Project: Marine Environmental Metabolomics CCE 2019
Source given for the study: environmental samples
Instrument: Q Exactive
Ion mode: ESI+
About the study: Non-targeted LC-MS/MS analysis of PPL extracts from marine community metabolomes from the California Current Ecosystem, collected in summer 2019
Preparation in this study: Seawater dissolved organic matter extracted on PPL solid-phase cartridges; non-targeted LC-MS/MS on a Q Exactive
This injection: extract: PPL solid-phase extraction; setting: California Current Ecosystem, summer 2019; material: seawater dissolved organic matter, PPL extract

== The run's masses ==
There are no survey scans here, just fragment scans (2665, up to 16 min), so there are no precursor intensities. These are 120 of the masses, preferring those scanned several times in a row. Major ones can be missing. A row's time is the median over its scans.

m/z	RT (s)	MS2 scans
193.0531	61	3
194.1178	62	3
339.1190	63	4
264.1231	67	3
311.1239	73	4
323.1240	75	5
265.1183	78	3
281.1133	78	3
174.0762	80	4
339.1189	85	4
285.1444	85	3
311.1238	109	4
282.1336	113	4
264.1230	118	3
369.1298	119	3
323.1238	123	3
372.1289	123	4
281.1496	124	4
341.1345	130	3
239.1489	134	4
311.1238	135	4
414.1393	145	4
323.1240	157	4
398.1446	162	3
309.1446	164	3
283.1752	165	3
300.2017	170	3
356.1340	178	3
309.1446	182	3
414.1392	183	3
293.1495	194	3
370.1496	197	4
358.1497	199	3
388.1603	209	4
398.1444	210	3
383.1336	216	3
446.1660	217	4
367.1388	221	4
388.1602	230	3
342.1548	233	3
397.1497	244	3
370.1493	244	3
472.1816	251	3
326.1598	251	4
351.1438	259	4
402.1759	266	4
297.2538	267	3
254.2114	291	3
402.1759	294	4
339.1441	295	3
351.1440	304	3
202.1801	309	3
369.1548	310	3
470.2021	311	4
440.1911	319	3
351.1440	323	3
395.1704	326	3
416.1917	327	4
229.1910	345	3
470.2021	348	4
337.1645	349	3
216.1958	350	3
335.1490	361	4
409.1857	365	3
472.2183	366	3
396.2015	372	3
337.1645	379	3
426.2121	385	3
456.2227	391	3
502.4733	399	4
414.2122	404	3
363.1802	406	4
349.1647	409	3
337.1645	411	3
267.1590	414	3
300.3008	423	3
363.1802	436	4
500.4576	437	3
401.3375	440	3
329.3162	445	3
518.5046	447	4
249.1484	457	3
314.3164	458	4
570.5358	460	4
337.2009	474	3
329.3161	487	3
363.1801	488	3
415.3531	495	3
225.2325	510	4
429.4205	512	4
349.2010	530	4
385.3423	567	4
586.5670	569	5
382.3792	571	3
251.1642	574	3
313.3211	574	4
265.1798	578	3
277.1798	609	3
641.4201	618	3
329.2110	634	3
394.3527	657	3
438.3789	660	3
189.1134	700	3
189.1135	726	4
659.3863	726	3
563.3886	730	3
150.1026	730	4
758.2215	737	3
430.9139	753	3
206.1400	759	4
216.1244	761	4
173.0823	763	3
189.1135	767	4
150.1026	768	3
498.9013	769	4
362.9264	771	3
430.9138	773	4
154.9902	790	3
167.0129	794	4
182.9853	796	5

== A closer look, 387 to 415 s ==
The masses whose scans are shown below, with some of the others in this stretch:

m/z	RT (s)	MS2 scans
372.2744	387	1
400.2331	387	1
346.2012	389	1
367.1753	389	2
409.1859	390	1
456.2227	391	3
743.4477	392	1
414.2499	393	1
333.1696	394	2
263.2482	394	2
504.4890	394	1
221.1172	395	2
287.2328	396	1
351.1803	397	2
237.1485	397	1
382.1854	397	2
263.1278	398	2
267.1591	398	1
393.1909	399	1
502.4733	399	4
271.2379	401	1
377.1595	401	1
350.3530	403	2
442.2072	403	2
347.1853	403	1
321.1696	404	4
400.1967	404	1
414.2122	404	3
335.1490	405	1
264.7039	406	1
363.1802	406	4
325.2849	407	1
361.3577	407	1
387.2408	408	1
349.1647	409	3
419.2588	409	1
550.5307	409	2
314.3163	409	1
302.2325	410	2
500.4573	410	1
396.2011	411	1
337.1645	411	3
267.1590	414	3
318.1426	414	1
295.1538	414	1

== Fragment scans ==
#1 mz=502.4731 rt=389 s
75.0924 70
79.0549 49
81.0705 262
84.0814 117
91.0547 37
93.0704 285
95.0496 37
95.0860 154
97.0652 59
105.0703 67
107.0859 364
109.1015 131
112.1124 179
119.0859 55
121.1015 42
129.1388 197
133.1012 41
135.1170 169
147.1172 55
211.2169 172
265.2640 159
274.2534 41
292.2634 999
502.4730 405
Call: Tentative composition C32H60N3O+. Confidence 0.53.
Annotated peaks: m/z 75.0924 C3H11N2+ | m/z 79.0549 C6H7+ | m/z 81.0705 C6H9+ | m/z 84.0814 C5H10N+ | m/z 93.0704 C7H9+ | m/z 95.0860 C7H11+ | m/z 97.0652 C6H9O+ | m/z 105.0703 C8H9+ | m/z 107.0859 C8H11+ | m/z 109.1015 C8H13+ | m/z 112.1124 C7H14N+ | m/z 119.0859 C9H11+ | m/z 121.1015 C9H13+ | m/z 129.1388 C7H17N2+ | m/z 133.1012 C10H13+ | m/z 135.1170 C10H15+ | m/z 147.1172 C11H15+ | m/z 211.2169 C13H27N2+ | m/z 265.2640 C17H33N2+ | m/z 274.2534 C19H32N+ | m/z 292.2634 C19H34NO+ | m/z 502.4730 C32H60N3O+ (precursor)

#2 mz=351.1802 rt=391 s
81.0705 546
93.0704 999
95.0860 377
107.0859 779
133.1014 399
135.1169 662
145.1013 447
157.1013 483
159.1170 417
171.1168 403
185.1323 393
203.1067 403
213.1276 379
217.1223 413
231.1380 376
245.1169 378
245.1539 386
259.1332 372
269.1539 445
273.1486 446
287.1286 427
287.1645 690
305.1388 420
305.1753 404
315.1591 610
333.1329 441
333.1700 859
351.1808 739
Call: Composition C19H27O6+; not identified further. Confidence 1.00.
Annotated peaks: m/z 81.0705 C6H9+ | m/z 93.0704 C7H9+ | m/z 95.0860 C7H11+ | m/z 107.0859 C8H11+ | m/z 133.1014 C10H13+ | m/z 135.1169 C10H15+ | m/z 157.1013 C12H13+ | m/z 159.1170 C12H15+ | m/z 171.1168 C13H15+ | m/z 185.1323 C14H17+ | m/z 203.1067 C13H15O2+ | m/z 213.1276 C15H17O+ | m/z 217.1223 C14H17O2+ | m/z 231.1380 C15H19O2+ | m/z 245.1539 C16H21O2+ | m/z 259.1332 C16H19O3+ loss of C3H8O3 | m/z 269.1539 C18H21O2+ | m/z 273.1486 C17H21O3+ loss of C2H6O3 | m/z 287.1286 C17H19O4+ | m/z 287.1645 C18H23O3+ loss of CH2O2 + H2O | m/z 305.1388 C17H21O5+ loss of C2H6O | m/z 305.1753 C18H25O4+ loss of CH2O2 | m/z 315.1591 C19H23O4+ loss of 2 H2O | m/z 333.1700 C19H25O5+ loss of H2O | m/z 351.1808 C19H27O6+ (precursor)

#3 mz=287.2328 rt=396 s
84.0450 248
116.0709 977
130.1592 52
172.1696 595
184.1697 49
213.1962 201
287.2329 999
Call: C15H31N2O3+; most likely C15H30N2O3 as [M+H]+. No structure assigned. Confidence 0.95. Class: Carboxylic acids and derivatives.
Annotated peaks: m/z 84.0450 C4H6NO+ | m/z 116.0709 C5H10NO2+ | m/z 130.1592 C8H20N+ | m/z 172.1696 C10H22NO+ | m/z 184.1697 C11H22NO+ | m/z 213.1962 C12H25N2O+ loss of C3H6O2 | m/z 287.2329 C15H31N2O3+ (precursor)

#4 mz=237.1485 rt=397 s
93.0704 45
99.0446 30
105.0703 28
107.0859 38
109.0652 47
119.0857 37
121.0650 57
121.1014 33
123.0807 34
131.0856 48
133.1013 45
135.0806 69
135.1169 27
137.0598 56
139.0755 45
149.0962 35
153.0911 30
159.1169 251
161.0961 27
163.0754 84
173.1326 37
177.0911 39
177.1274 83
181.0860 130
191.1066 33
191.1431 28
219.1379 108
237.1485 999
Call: C14H21O3+; most likely C14H20O3 as [M+H]+. No structure assigned. Confidence 0.90.
Annotated peaks: m/z 93.0704 C7H9+ | m/z 99.0446 C5H7O2+ | m/z 105.0703 C8H9+ | m/z 107.0859 C8H11+ | m/z 109.0652 C7H9O+ | m/z 119.0857 C9H11+ | m/z 121.0650 C8H9O+ | m/z 121.1014 C9H13+ | m/z 123.0807 C8H11O+ | m/z 131.0856 C10H11+ | m/z 133.1013 C10H13+ | m/z 135.0806 C9H11O+ | m/z 135.1169 C10H15+ | m/z 137.0598 C8H9O2+ | m/z 139.0755 C8H11O2+ loss of C6H10O | m/z 149.0962 C10H13O+ loss of C4H8O2 | m/z 153.0911 C9H13O2+ loss of C5H8O | m/z 159.1169 C12H15+ loss of C2H6O3 | m/z 161.0961 C11H13O+ loss of C3H8O2 | m/z 163.0754 C10H11O2+ loss of C4H10O | m/z 173.1326 C13H17+ loss of CH2O2 + H2O | m/z 177.0911 C11H13O2+ loss of C3H8O | m/z 177.1274 C12H17O+ loss of C2H4O2 | m/z 181.0860 C10H13O3+ loss of C4H8 | m/z 191.1066 C12H15O2+ loss of C2H6O | m/z 191.1431 C13H19O+ loss of CH2O2 | m/z 219.1379 C14H19O2+ loss of H2O | m/z 237.1485 C14H21O3+ (precursor)

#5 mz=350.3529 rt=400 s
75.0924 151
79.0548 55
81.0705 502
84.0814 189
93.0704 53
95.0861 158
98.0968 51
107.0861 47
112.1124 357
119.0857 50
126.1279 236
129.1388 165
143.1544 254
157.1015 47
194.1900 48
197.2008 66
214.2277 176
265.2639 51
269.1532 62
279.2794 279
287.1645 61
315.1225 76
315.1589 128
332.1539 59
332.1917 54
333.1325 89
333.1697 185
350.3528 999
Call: Tentatively CC(C)=CCCC(C)=CCCC(C)=CCNCCCNCCCCN or a related isomer (C22H43N3, [M+H]+). Confidence 0.50.
Annotated peaks: m/z 75.0924 C3H11N2+ | m/z 79.0548 C6H7+ | m/z 81.0705 C6H9+ | m/z 84.0814 C5H10N+ | m/z 93.0704 C7H9+ | m/z 95.0861 C7H11+ | m/z 98.0968 C6H12N+ | m/z 107.0861 C8H11+ | m/z 112.1124 C7H14N+ | m/z 119.0857 C9H11+ | m/z 126.1279 C8H16N+ | m/z 129.1388 C7H17N2+ | m/z 143.1544 C8H19N2+ | m/z 157.1015 C12H13+ | m/z 194.1900 C13H24N+ | m/z 214.2277 C12H28N3+ | m/z 265.2639 C17H33N2+ loss of C5H11N | m/z 279.2794 C18H35N2+ loss of C4H9N | m/z 350.3528 C22H44N3+ (precursor)

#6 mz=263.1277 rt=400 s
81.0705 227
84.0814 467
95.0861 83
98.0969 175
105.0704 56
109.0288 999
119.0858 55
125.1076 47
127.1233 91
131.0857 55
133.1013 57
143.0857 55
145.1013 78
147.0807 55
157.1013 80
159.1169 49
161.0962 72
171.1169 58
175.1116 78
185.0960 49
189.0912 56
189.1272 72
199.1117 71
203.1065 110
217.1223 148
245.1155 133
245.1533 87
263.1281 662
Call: Precursor loses CH2O2 to 217.1223, C2H4O2 to 203.1065. By mass alone: 171.1169 C13H15+, 161.0962 C11H13O+, 157.1013 C12H13+, 143.0857 C11H11+, 133.1013 C10H13+, 131.0857 C10H11+, 127.1233 C7H15N2+, 119.0858 C9H11+, 109.0288 C6H5O2+, 105.0704 C8H9+, 98.0969 C6H12N+, 95.0861 C7H11+, 84.0814 C5H10N+, 81.0705 C6H9+. Often a marker: 84.0814 (lysine or pipecolate immonium); isomers are possible.

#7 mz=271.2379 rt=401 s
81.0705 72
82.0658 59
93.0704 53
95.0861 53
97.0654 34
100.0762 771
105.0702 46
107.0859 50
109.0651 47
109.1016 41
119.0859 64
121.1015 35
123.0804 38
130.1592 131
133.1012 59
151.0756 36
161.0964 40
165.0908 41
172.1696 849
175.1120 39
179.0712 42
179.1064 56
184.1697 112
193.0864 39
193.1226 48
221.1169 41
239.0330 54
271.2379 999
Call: C15H31N2O2+; most likely C15H30N2O2 as [M+H]+. No structure assigned. Confidence 0.82.
Annotated peaks: m/z 81.0705 C6H9+ | m/z 82.0658 C5H8N+ | m/z 93.0704 C7H9+ | m/z 95.0861 C7H11+ | m/z 100.0762 C5H10NO+ | m/z 105.0702 C8H9+ | m/z 107.0859 C8H11+ | m/z 109.0651 C7H9O+ | m/z 109.1016 C8H13+ | m/z 119.0859 C9H11+ | m/z 121.1015 C9H13+ | m/z 123.0804 C8H11O+ | m/z 130.1592 C8H20N+ | m/z 133.1012 C10H13+ | m/z 172.1696 C10H22NO+ loss of C5H9NO | m/z 184.1697 C11H22NO+ loss of C4H9NO | m/z 271.2379 C15H31N2O2+ (precursor)

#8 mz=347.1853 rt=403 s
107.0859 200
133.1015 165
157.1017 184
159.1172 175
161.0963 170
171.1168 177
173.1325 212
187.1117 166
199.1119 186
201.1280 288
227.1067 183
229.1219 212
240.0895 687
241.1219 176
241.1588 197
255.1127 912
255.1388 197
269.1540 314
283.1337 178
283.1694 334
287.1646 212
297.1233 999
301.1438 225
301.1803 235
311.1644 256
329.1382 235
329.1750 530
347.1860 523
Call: Composition C20H27O5+; not identified further. Confidence 1.00.
Annotated peaks: m/z 107.0859 C8H11+ | m/z 133.1015 C10H13+ | m/z 157.1017 C12H13+ | m/z 159.1172 C12H15+ | m/z 161.0963 C11H13O+ | m/z 171.1168 C13H15+ | m/z 173.1325 C13H17+ | m/z 187.1117 C13H15O+ | m/z 199.1119 C14H15O+ | m/z 201.1280 C14H17O+ | m/z 227.1067 C15H15O2+ | m/z 241.1588 C17H21O+ | m/z 255.1388 C17H19O2+ loss of C3H8O3 | m/z 269.1540 C18H21O2+ loss of C2H6O3 | m/z 283.1337 C18H19O3+ | m/z 283.1694 C19H23O2+ loss of CH2O2 + H2O | m/z 287.1646 C18H23O3+ loss of C2H4O2 | m/z 301.1438 C18H21O4+ loss of C2H6O | m/z 301.1803 C19H25O3+ loss of CH2O2 | m/z 311.1644 C20H23O3+ loss of 2 H2O | m/z 329.1750 C20H25O4+ loss of H2O | m/z 347.1860 C20H27O5+ (precursor)

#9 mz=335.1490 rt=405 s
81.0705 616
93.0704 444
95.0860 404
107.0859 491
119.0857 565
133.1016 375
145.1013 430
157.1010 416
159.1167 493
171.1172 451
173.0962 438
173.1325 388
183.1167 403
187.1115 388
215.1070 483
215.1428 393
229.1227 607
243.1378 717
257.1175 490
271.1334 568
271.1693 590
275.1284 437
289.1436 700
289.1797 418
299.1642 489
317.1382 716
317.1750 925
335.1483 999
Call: C18H23O6+; most likely C18H22O6 as [M+H]+. No structure assigned. Confidence 0.74.
Annotated peaks: m/z 81.0705 C6H9+ | m/z 93.0704 C7H9+ | m/z 95.0860 C7H11+ | m/z 107.0859 C8H11+ | m/z 119.0857 C9H11+ | m/z 133.1016 C10H13+ | m/z 157.1010 C12H13+ | m/z 159.1167 C12H15+ | m/z 171.1172 C13H15+ | m/z 173.0962 C12H13O+ | m/z 173.1325 C13H17+ | m/z 183.1167 C14H15+ | m/z 187.1115 C13H15O+ | m/z 215.1070 C14H15O2+ | m/z 215.1428 C15H19O+ | m/z 229.1227 C15H17O2+ | m/z 243.1378 C16H19O2+ loss of C2H4O4 | m/z 257.1175 C16H17O3+ loss of C2H6O3 | m/z 271.1334 C17H19O3+ loss of CH2O2 + H2O | m/z 275.1284 C16H19O4+ loss of C2H4O2 | m/z 289.1436 C17H21O4+ loss of CH2O2 | m/z 335.1483 C18H23O6+ (precursor)

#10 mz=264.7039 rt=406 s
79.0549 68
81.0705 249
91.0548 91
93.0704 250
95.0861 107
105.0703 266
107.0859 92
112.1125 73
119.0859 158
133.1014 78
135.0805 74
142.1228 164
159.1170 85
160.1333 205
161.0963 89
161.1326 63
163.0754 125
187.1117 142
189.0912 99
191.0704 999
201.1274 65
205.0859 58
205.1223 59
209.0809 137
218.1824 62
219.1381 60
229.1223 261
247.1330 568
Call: Unassigned.

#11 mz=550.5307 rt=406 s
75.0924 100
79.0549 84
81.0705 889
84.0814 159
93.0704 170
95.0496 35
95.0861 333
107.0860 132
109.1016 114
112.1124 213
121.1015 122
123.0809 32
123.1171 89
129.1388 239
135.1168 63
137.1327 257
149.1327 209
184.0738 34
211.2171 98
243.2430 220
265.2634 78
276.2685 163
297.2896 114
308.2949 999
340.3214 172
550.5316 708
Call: Ranked ion formulas (unconfirmed): C34H68N3O2+, score 0.33. By mass alone: 149.1327 C11H17+, 137.1327 C10H17+, 135.1168 C10H15+, 129.1388 C7H17N2+, 123.1171 C9H15+, 121.1015 C9H13+, 112.1124 C7H14N+, 109.1016 C8H13+, 107.0860 C8H11+, 95.0861 C7H11+, 93.0704 C7H9+, 84.0814 C5H10N+, 81.0705 C6H9+, 79.0549 C6H7+. Often a marker: 84.0814 (lysine or pipecolate immonium); isomers are possible.

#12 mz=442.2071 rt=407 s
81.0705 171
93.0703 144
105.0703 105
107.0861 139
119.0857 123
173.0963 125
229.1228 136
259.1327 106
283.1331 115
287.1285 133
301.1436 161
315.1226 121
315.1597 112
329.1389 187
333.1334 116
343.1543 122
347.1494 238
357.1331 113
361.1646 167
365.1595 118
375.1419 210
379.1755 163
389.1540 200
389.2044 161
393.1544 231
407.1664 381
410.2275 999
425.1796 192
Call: C21H32NO9+; most likely C21H28O9 as [M+NH4]+. No structure assigned. Confidence 0.92.
Annotated peaks: m/z 81.0705 C6H9+ | m/z 93.0703 C7H9+ | m/z 105.0703 C8H9+ | m/z 107.0861 C8H11+ | m/z 119.0857 C9H11+ | m/z 173.0963 C12H13O+ | m/z 229.1228 C15H17O2+ | m/z 259.1327 C16H19O3+ | m/z 283.1331 C18H19O3+ | m/z 301.1436 C18H21O4+ | m/z 315.1597 C19H23O4+ | m/z 329.1389 C19H21O5+ | m/z 333.1334 C18H21O6+ | m/z 343.1543 C20H23O5+ | m/z 347.1494 C19H23O6+ | m/z 361.1646 C20H25O6+ | m/z 379.1755 C20H27O7+ loss of CH5NO2 | m/z 393.1544 C20H25O8+

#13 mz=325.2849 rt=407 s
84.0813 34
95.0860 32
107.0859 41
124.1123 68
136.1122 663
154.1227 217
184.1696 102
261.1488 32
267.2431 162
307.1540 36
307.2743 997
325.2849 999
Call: C19H37N2O2+; most likely C19H36N2O2 as [M+H]+. No structure assigned. Confidence 0.85.
Annotated peaks: m/z 107.0859 C8H11+ | m/z 124.1123 C8H14N+ | m/z 136.1122 C9H14N+ | m/z 154.1227 C9H16NO+ | m/z 184.1696 C11H22NO+ | m/z 267.2431 C16H31N2O+ loss of C3H6O | m/z 325.2849 C19H37N2O2+ (precursor)

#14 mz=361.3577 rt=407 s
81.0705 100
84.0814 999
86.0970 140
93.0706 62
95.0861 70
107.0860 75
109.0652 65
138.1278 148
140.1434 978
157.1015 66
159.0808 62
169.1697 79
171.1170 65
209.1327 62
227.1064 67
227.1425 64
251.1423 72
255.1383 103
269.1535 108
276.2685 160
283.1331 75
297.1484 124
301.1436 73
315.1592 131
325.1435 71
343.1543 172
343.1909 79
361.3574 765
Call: C24H45N2+; most likely C24H44N2 as [M+H]+. No structure assigned. Confidence 0.77.
Annotated peaks: m/z 81.0705 C6H9+ | m/z 84.0814 C5H10N+ | m/z 86.0970 C5H12N+ | m/z 93.0706 C7H9+ | m/z 95.0861 C7H11+ | m/z 107.0860 C8H11+ | m/z 138.1278 C9H16N+ | m/z 140.1434 C9H18N+ | m/z 157.1015 C12H13+ | m/z 169.1697 C10H21N2+ | m/z 171.1170 C13H15+ | m/z 276.2685 C19H34N+ loss of C5H11N | m/z 361.3574 C24H45N2+ (precursor)

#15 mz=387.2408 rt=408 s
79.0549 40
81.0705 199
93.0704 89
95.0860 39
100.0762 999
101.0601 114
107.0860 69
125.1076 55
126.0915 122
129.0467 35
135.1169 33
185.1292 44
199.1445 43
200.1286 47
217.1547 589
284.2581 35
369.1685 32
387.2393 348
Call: By mass alone: 126.0915 C7H12NO+, 125.1076 C7H13N2+, 107.0860 C8H11+, 101.0601 C5H9O2+, 100.0762 C5H10NO+, 93.0704 C7H9+, 81.0705 C6H9+.

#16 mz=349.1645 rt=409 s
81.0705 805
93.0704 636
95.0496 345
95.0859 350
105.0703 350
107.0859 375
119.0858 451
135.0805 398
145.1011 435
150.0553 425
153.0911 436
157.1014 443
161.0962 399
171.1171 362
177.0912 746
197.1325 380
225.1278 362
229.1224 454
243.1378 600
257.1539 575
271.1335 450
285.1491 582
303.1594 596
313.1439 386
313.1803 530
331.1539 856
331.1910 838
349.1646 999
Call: Composition C19H25O6+; not identified further. Confidence 1.00.
Chance of each structure for C19H24O6 [M+H]+: Abyssomicin I, CC1CCC(=O)C2=C3OC4(C)C(C)CC3(OC2=O)C(C=CC1O)C4O, p=0.08 | Abybetaomicin H, CC1CC(C)C(=O)C2=C3OC4C(C)CC3(OC2=O)C(CCC1=O)C4O, p=0.05 | other, p=0.87
Annotated peaks: m/z 81.0705 C6H9+ | m/z 93.0704 C7H9+ | m/z 95.0496 C6H7O+ | m/z 95.0859 C7H11+ | m/z 105.0703 C8H9+ | m/z 107.0859 C8H11+ | m/z 119.0858 C9H11+ | m/z 135.0805 C9H11O+ | m/z 153.0911 C9H13O2+ | m/z 157.1014 C12H13+ | m/z 161.0962 C11H13O+ | m/z 171.1171 C13H15+ | m/z 177.0912 C11H13O2+ | m/z 197.1325 C15H17+ | m/z 225.1278 C16H17O+ | m/z 229.1224 C15H17O2+ | m/z 243.1378 C16H19O2+ | m/z 257.1539 C17H21O2+ loss of C2H4O4 | m/z 271.1335 C17H19O3+ loss of C2H6O3 | m/z 285.1491 C18H21O3+ loss of CH2O2 + H2O | m/z 303.1594 C18H23O4+ loss of CH2O2 | m/z 313.1439 C19H21O4+ loss of 2 H2O | m/z 349.1646 C19H25O6+ (precursor)

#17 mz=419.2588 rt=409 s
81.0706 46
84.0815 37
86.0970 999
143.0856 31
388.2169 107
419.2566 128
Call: Precursor loses CH5N to 388.2169. By mass alone: 86.0970 C5H12N+. Often a marker: 86.0970 (leucine or isoleucine immonium); isomers are possible.

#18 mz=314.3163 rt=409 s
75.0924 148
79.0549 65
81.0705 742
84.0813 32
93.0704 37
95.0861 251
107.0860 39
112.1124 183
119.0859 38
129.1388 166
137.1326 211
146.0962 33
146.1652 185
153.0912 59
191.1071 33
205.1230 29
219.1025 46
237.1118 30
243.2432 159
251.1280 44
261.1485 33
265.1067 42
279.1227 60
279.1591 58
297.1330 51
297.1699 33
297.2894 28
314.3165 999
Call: C18H40N3O+; most likely C18H39N3O as [M+H]+. No structure assigned. Confidence 0.81.
Annotated peaks: m/z 75.0924 C3H11N2+ | m/z 79.0549 C6H7+ | m/z 81.0705 C6H9+ | m/z 84.0813 C5H10N+ | m/z 93.0704 C7H9+ | m/z 95.0861 C7H11+ | m/z 107.0860 C8H11+ | m/z 112.1124 C7H14N+ | m/z 119.0859 C9H11+ | m/z 129.1388 C7H17N2+ | m/z 137.1326 C10H17+ | m/z 146.1652 C7H20N3+ | m/z 243.2432 C14H31N2O+ loss of C4H9N | m/z 314.3165 C18H40N3O+ (precursor)

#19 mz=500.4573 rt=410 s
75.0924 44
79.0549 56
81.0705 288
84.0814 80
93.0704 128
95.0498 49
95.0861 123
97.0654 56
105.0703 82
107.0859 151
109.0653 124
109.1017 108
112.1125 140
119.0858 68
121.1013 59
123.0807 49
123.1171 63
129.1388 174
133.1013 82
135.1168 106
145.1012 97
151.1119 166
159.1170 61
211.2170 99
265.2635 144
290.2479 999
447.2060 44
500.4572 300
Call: Tentative composition C32H58N3O+. Confidence 0.65.
Annotated peaks: m/z 75.0924 C3H11N2+ | m/z 79.0549 C6H7+ | m/z 81.0705 C6H9+ | m/z 84.0814 C5H10N+ | m/z 93.0704 C7H9+ | m/z 95.0498 C6H7O+ | m/z 95.0861 C7H11+ | m/z 97.0654 C6H9O+ | m/z 105.0703 C8H9+ | m/z 107.0859 C8H11+ | m/z 109.0653 C7H9O+ | m/z 109.1017 C8H13+ | m/z 112.1125 C7H14N+ | m/z 119.0858 C9H11+ | m/z 121.1013 C9H13+ | m/z 123.0807 C8H11O+ | m/z 123.1171 C9H15+ | m/z 129.1388 C7H17N2+ | m/z 133.1013 C10H13+ | m/z 135.1168 C10H15+ | m/z 151.1119 C10H15O+ | m/z 159.1170 C12H15+ | m/z 211.2170 C13H27N2+ | m/z 290.2479 C19H32NO+ | m/z 500.4572 C32H58N3O+ (precursor)

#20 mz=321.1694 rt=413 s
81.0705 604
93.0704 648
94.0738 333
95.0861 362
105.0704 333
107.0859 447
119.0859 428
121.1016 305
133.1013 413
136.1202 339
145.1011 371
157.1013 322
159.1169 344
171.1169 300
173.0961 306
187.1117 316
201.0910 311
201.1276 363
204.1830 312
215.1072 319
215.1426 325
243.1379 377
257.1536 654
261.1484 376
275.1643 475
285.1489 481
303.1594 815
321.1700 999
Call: C18H25O5+; most likely C18H24O5 as [M+H]+. No structure assigned. Confidence 0.88.
Annotated peaks: m/z 81.0705 C6H9+ | m/z 93.0704 C7H9+ | m/z 95.0861 C7H11+ | m/z 105.0704 C8H9+ | m/z 107.0859 C8H11+ | m/z 119.0859 C9H11+ | m/z 121.1016 C9H13+ | m/z 133.1013 C10H13+ | m/z 157.1013 C12H13+ | m/z 159.1169 C12H15+ | m/z 171.1169 C13H15+ | m/z 173.0961 C12H13O+ | m/z 187.1117 C13H15O+ | m/z 201.0910 C13H13O2+ | m/z 201.1276 C14H17O+ | m/z 215.1072 C14H15O2+ | m/z 243.1379 C16H19O2+ loss of C2H6O3 | m/z 257.1536 C17H21O2+ loss of CH2O2 + H2O | m/z 261.1484 C16H21O3+ loss of C2H4O2 | m/z 275.1643 C17H23O3+ loss of CH2O2 | m/z 285.1489 C18H21O3+ loss of 2 H2O | m/z 303.1594 C18H23O4+ loss of H2O | m/z 321.1700 C18H25O5+ (precursor)

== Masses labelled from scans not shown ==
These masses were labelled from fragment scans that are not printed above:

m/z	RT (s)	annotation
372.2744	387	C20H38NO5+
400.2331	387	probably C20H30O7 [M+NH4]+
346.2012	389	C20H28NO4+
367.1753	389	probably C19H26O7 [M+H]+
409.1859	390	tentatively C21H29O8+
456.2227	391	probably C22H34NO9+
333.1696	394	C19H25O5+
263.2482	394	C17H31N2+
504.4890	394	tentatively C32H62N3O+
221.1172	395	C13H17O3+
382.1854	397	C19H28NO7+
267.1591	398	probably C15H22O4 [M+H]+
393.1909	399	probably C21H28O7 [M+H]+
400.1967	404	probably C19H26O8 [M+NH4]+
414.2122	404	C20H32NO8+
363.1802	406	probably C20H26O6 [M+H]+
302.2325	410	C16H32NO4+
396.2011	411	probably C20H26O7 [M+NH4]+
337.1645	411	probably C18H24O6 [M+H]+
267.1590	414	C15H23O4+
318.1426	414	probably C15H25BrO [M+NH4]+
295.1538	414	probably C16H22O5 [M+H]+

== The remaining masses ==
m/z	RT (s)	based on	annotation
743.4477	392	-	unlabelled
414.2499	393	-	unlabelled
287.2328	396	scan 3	probably C15H30N2O3 [M+H]+
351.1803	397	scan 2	C19H27O6+
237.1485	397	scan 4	probably C14H20O3 [M+H]+
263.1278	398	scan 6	unlabelled
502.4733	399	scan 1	tentatively C32H60N3O+
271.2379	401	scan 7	probably C15H30N2O2 [M+H]+
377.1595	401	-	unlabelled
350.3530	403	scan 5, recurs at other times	tentatively CC(C)=CCCC(C)=CCCC(C)=CCNCCCNCCCCN or an isomer, C22H43N3 [M+H]+ (perhaps background, or a peak's tail)
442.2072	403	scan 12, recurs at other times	probably C21H28O9 [M+NH4]+ (perhaps background, or a peak's tail)
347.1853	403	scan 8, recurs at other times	C20H27O5+ (perhaps background, or a peak's tail)
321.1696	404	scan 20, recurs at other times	probably C18H24O5 [M+H]+ (perhaps background, or a peak's tail)
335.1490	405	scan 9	probably C18H22O6 [M+H]+
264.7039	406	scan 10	unlabelled
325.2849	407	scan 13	probably C19H36N2O2 [M+H]+
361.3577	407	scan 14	probably C24H44N2 [M+H]+
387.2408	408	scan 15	unlabelled
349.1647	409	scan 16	C19H25O6+
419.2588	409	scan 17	unlabelled
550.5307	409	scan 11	unlabelled
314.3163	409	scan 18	probably C18H39N3O [M+H]+
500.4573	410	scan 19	tentatively C32H58N3O+